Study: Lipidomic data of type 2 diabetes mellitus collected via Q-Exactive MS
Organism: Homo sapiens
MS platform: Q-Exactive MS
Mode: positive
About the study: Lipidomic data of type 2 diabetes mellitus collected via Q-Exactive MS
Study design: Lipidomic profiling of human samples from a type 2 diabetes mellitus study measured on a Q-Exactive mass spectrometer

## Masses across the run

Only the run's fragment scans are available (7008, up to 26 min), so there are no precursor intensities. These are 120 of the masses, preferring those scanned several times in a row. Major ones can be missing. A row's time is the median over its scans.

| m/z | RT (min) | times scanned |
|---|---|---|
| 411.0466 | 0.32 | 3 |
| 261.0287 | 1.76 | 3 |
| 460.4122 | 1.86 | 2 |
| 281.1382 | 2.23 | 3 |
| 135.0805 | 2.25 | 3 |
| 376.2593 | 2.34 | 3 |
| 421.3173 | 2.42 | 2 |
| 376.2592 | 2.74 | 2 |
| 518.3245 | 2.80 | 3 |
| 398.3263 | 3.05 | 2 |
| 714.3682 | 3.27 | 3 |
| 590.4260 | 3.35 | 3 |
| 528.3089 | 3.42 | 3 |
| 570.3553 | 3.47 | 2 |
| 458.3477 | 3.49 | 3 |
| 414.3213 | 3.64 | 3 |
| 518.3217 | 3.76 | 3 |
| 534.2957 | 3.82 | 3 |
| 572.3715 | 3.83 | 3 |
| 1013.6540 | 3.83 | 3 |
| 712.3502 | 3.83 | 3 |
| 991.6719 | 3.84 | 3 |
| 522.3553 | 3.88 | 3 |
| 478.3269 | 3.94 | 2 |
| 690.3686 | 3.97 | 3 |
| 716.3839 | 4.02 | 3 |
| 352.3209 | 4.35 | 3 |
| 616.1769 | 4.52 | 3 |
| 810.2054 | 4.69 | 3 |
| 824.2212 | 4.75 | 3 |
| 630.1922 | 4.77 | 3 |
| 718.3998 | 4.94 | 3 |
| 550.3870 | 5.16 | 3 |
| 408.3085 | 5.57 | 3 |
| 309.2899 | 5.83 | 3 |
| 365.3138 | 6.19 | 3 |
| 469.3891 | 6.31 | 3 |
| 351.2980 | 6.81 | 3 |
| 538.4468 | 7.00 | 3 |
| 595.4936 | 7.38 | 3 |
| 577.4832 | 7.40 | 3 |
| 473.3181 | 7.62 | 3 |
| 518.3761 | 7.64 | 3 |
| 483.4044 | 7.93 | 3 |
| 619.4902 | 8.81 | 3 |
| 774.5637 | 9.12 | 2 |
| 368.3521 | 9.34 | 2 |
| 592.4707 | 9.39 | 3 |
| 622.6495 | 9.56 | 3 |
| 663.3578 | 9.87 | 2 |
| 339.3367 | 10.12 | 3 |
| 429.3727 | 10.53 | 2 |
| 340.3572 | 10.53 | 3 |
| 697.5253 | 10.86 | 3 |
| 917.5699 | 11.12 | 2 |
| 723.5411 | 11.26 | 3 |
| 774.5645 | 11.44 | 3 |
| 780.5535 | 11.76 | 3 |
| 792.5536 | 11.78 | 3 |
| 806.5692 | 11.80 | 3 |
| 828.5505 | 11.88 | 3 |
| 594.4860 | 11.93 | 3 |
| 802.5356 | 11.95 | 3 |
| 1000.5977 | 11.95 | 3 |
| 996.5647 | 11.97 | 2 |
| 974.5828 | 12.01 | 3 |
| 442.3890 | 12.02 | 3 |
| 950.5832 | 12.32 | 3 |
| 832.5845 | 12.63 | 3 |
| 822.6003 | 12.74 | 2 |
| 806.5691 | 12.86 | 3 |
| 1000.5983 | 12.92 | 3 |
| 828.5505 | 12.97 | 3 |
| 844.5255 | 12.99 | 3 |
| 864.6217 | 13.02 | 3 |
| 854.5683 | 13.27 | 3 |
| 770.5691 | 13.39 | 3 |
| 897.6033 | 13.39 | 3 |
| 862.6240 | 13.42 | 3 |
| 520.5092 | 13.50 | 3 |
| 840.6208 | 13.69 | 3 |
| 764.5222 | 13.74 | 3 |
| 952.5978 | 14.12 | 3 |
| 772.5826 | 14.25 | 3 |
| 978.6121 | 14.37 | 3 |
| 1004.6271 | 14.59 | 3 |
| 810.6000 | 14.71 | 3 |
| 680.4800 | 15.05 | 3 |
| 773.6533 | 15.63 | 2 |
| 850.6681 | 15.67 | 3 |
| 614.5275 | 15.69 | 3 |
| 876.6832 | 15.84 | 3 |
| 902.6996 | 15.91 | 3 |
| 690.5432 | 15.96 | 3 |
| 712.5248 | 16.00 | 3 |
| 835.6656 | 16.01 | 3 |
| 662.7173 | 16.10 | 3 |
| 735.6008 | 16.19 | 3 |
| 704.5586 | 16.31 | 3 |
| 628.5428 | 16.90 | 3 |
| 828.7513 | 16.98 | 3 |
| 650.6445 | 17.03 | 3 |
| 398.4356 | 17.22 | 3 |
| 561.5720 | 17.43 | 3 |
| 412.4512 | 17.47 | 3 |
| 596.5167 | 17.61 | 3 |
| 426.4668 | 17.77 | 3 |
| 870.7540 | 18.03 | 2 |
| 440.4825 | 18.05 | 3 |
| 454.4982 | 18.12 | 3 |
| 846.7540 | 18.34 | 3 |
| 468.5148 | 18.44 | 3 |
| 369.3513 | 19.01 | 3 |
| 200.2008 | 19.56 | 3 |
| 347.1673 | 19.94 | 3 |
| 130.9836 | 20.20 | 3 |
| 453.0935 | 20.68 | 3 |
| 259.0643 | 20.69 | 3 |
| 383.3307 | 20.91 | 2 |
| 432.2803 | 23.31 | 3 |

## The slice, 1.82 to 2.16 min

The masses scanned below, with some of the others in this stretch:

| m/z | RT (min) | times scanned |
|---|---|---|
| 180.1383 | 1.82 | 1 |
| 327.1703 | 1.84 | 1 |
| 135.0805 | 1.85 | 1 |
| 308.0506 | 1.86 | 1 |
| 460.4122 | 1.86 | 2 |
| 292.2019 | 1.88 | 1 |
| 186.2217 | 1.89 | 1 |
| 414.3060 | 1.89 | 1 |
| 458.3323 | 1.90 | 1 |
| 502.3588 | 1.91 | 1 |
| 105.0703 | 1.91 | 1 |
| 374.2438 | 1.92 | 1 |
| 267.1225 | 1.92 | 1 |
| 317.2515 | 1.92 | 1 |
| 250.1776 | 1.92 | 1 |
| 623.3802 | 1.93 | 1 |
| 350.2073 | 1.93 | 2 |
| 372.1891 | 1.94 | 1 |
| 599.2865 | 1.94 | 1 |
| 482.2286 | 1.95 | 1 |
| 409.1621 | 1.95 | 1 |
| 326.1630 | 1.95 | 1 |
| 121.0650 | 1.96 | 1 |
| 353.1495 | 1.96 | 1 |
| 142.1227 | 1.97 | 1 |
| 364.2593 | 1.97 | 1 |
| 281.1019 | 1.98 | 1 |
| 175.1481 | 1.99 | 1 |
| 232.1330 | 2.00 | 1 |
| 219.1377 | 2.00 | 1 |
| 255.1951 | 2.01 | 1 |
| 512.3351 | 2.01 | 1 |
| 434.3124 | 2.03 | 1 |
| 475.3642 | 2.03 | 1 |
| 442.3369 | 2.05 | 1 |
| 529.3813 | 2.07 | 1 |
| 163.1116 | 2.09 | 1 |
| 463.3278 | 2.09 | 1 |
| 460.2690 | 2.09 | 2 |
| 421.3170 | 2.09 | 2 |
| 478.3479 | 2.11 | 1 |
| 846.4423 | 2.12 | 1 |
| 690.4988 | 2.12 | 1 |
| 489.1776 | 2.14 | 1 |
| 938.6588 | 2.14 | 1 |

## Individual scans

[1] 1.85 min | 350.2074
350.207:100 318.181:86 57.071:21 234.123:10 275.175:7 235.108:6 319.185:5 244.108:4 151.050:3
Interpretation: Ion C18H28N3O4+, likely [M+H]+ of C18H27N3O4; structure open.

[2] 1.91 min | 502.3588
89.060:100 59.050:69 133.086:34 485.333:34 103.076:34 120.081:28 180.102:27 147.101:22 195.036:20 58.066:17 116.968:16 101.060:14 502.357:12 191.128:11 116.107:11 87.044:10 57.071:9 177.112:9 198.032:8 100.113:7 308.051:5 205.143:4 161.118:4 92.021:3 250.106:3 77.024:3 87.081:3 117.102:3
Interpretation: The ion is C23H52NO10+.
Peak assignments:
- 57.071 C4H9+
- 59.050 C3H7O+
- 87.044 C4H7O2+
- 89.060 C4H9O2+
- 101.060 C5H9O2+
- 103.076 C5H11O2+
- 133.086 C6H13O3+
- 147.101 C7H15O3+
- 177.112 C8H17O4+
- 180.102 C10H14NO2+
- 191.128 C9H19O4+
- 485.333 C23H49O10+
- 502.357 precursor

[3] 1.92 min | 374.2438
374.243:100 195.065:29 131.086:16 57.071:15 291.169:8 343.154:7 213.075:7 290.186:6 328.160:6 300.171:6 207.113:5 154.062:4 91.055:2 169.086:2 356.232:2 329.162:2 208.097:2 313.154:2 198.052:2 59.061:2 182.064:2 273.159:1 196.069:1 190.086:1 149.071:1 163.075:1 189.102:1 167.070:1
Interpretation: Small ions: 154.062 C6H8N3O2+, 131.086 C10H11+, 91.055 C7H7+. No confident formula. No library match.

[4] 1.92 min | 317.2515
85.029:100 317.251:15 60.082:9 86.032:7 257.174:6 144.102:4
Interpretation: The ion is C17H34NO4+. Class: Fatty Acyls. What was isolated is the M+1 isotope of that ion.

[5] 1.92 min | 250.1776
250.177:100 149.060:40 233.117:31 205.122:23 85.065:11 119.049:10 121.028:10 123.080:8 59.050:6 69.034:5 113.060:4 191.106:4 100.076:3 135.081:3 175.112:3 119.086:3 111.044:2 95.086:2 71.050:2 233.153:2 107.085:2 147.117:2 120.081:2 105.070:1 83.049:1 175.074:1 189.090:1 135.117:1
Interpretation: The ion is C13H25NNaO2+. This ion alone may not settle the call.

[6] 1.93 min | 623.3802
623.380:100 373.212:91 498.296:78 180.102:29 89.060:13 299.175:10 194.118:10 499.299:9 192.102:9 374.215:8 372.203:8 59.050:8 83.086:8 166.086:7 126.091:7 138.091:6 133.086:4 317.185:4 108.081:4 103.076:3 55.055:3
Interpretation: Ion C35H51N4O6+, likely [M+H]+ of C35H50N4O6; structure open.
Peak assignments:
- 59.050 C3H7O+
- 83.086 C6H11+
- 108.081 C7H10N+
- 126.091 C7H12NO+
- 138.091 C8H12NO+
- 166.086 C9H12NO2+
- 180.102 C10H14NO2+
- 192.102 C11H14NO2+
- 194.118 C11H16NO2+
- 299.175 C15H25NO5+•
- 498.296 C28H40N3O5+
- 623.380 precursor

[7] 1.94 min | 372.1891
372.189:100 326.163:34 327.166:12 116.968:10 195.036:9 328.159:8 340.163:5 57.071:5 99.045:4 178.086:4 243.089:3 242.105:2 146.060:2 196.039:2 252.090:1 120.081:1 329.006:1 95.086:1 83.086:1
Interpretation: Appears at about the same time as scan 1, and together they fit one molecule, C18H27N3O4, as [M+H]+ there and [M+Na]+ here. So this ion is probably C18H27N3NaO4+.

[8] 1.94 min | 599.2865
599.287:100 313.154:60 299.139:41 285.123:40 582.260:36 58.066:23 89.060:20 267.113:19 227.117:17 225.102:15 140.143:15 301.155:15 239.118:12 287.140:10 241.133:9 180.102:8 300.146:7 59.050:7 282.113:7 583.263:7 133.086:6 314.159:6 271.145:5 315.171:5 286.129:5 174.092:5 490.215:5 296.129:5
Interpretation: Ion C34H39N4O6+, likely [M+H]+ of C34H38N4O6; structure open.

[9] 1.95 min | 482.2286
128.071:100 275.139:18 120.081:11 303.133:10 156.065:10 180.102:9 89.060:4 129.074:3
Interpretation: Ion C26H32N3O6+, likely [M+H]+ of C26H31N3O6; structure open.
Peak assignments:
- 120.081 C8H10N+
- 128.071 C6H10NO2+
- 156.065 C7H10NO3+
- 180.102 C10H14NO2+

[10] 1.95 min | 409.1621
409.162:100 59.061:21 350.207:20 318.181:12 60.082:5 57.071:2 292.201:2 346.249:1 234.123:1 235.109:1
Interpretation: The ion is C22H26NaO6+. This ion alone may not settle the call.

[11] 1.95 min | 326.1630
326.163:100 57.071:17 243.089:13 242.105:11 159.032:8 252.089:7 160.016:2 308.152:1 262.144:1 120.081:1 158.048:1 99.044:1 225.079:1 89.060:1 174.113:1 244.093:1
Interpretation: Ion C17H20N5O2+, likely [M+H]+ of C17H19N5O2; structure open.
Peak assignments:
- 57.071 C4H9+
- 99.044 C5H7O2+
- 120.081 C8H10N+
- 159.032 C9H5NO2+•
- 242.105 C12H12N5O+
- 243.089 C12H11N4O2+
- 252.089 C13H10N5O+
- 308.152 C17H18N5O+
- 326.163 precursor

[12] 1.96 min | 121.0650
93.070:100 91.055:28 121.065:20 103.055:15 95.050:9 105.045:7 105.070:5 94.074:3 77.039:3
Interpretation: The ion is C8H9O+. May be an in-source fragment.
Peak assignments:
- 91.055 C7H7+
- 93.070 C7H9+
- 95.050 C6H7O+
- 103.055 C8H7+
- 121.065 precursor

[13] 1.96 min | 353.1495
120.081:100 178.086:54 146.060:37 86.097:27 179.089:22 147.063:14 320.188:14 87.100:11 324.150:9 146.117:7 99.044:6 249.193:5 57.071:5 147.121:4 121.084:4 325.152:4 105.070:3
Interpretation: Ion formula probably C20H21N2O4+.
Chance of each structure for C20H20N2O4 [M+H]+:
- COC(=O)C(Cc1ccccc1)NC(=O)Cc1c[nH]c2ccc(O)cc12 (in silico), p=0.10
- something else, p=0.90
Peak assignments:
- 57.071 C4H9+
- 86.097 C5H12N+
- 99.044 C5H7O2+
- 120.081 C8H10N+
- 146.060 C9H8NO+
- 178.086 C10H12NO2+

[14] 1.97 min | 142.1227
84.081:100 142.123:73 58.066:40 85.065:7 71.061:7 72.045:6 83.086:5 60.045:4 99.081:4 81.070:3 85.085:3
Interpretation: Ion C8H16NO+, likely [M+H]+ of C8H15NO; structure open.
Peak assignments:
- 58.066 C3H8N+
- 60.045 C2H6NO+
- 72.045 C3H6NO+
- 83.086 C6H11+
- 84.081 C5H10N+
- 85.065 C5H9O+
- 142.123 precursor

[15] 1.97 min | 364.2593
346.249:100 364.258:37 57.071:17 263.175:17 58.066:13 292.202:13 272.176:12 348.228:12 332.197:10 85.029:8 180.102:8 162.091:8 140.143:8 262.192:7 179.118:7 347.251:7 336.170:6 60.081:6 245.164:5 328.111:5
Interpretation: Ion formula probably C20H34N3O3+.

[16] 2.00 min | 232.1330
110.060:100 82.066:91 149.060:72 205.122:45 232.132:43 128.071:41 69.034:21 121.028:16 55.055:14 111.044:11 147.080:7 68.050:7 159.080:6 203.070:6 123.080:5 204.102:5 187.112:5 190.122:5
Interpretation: Ion C14H18NO2+, likely [M+H]+ of C14H17NO2; structure open.
Peak assignments:
- 55.055 C4H7+
- 68.050 C4H6N+
- 69.034 C4H5O+
- 82.066 C5H8N+
- 110.060 C6H8NO+
- 111.044 C6H7O2+
- 121.028 C7H5O2+
- 123.080 C8H11O+
- 128.071 C6H10NO2+
- 147.080 C10H11O+
- 149.060 C9H9O2+
- 159.080 C11H11O+
- 187.112 C13H15O+
- 190.122 C12H16NO+
- 204.102 C12H14NO2+
- 205.122 C13H17O2+
- 232.132 precursor

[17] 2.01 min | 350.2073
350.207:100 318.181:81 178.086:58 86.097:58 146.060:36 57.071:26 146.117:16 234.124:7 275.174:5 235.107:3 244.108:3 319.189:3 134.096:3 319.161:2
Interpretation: Ion formula probably C18H28N3O4+.
Peak assignments:
- 57.071 C4H9+
- 86.097 C5H12N+
- 146.060 C9H8NO+
- 146.117 C7H16NO2+
- 178.086 C10H12NO2+
- 234.124 C12H16N3O2+
- 350.207 precursor

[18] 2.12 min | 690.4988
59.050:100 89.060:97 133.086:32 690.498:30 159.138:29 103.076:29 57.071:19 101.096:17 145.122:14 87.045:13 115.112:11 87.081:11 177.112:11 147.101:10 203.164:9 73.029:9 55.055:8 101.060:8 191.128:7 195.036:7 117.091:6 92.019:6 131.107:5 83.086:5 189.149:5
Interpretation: Ion C33H72NO13+, likely [M+NH4]+ of C33H68O13; structure open.
Peak assignments:
- 55.055 C4H7+
- 57.071 C4H9+
- 59.050 C3H7O+
- 73.029 C3H5O2+
- 83.086 C6H11+
- 87.045 C4H7O2+
- 87.081 C5H11O+
- 89.060 C4H9O2+
- 101.060 C5H9O2+
- 101.096 C6H13O+
- 103.076 C5H11O2+
- 115.112 C7H15O+
- 117.091 C6H13O2+
- 131.107 C7H15O2+
- 133.086 C6H13O3+
- 145.122 C8H17O2+
- 159.138 C9H19O2+
- 177.112 C8H17O4+
- 189.149 C10H21O3+
- 191.128 C9H19O4+
- 203.164 C11H23O3+
- 690.498 precursor

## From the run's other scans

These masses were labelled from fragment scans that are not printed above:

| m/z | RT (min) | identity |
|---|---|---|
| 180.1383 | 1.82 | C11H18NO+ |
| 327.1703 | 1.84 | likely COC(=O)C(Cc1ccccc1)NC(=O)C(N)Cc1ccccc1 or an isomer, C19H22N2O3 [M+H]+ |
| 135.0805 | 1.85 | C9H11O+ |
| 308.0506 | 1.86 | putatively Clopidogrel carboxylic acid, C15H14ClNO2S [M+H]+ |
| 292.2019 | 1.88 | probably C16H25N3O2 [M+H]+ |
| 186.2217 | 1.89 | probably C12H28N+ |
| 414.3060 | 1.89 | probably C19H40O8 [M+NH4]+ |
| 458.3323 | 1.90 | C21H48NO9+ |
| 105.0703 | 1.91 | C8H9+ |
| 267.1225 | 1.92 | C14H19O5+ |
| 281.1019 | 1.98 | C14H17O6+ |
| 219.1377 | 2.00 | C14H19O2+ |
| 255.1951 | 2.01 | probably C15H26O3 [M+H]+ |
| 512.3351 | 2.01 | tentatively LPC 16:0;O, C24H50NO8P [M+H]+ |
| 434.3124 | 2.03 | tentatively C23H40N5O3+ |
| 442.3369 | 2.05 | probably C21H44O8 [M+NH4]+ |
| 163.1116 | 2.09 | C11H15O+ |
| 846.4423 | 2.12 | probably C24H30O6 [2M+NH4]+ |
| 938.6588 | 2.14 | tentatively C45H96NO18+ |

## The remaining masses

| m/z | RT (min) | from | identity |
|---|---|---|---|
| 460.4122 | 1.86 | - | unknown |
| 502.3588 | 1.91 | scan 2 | C23H52NO10+ |
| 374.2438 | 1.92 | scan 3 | unknown |
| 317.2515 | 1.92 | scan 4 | perhaps an isotope peak of C17H34NO4+ |
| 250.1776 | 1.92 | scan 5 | probably C13H25NNaO2+ |
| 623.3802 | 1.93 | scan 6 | probably C35H50N4O6 [M+H]+ |
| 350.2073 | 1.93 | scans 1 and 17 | probably C18H27N3O4 [M+H]+ |
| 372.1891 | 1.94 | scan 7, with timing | probably [M+Na]+ of the molecule that gives 350.2073 (C18H27N3O4) |
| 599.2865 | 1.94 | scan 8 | probably C34H38N4O6 [M+H]+ |
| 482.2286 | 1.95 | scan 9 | probably C26H31N3O6 [M+H]+ |
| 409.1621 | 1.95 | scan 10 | probably C22H26NaO6+ |
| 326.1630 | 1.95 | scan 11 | probably C17H19N5O2 [M+H]+ |
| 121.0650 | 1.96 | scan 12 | C8H9O+ |
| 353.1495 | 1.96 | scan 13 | tentatively C20H21N2O4+ |
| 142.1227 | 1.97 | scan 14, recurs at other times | probably C8H15NO [M+H]+ (perhaps background, or a peak's tail) |
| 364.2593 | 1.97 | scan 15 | tentatively C20H34N3O3+ |
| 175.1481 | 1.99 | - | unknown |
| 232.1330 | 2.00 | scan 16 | probably C14H17NO2 [M+H]+ |
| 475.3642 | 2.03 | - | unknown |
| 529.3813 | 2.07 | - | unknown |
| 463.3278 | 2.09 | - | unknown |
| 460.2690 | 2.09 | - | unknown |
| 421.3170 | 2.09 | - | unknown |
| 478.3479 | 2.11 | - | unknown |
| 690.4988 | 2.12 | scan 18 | probably C33H68O13 [M+NH4]+ |
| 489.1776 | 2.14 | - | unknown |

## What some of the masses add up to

- At 1.93 min, 2 masses probably come from one molecule, C18H27N3O4: 350.2073 [M+H]+ and 372.1891 [M+Na]+.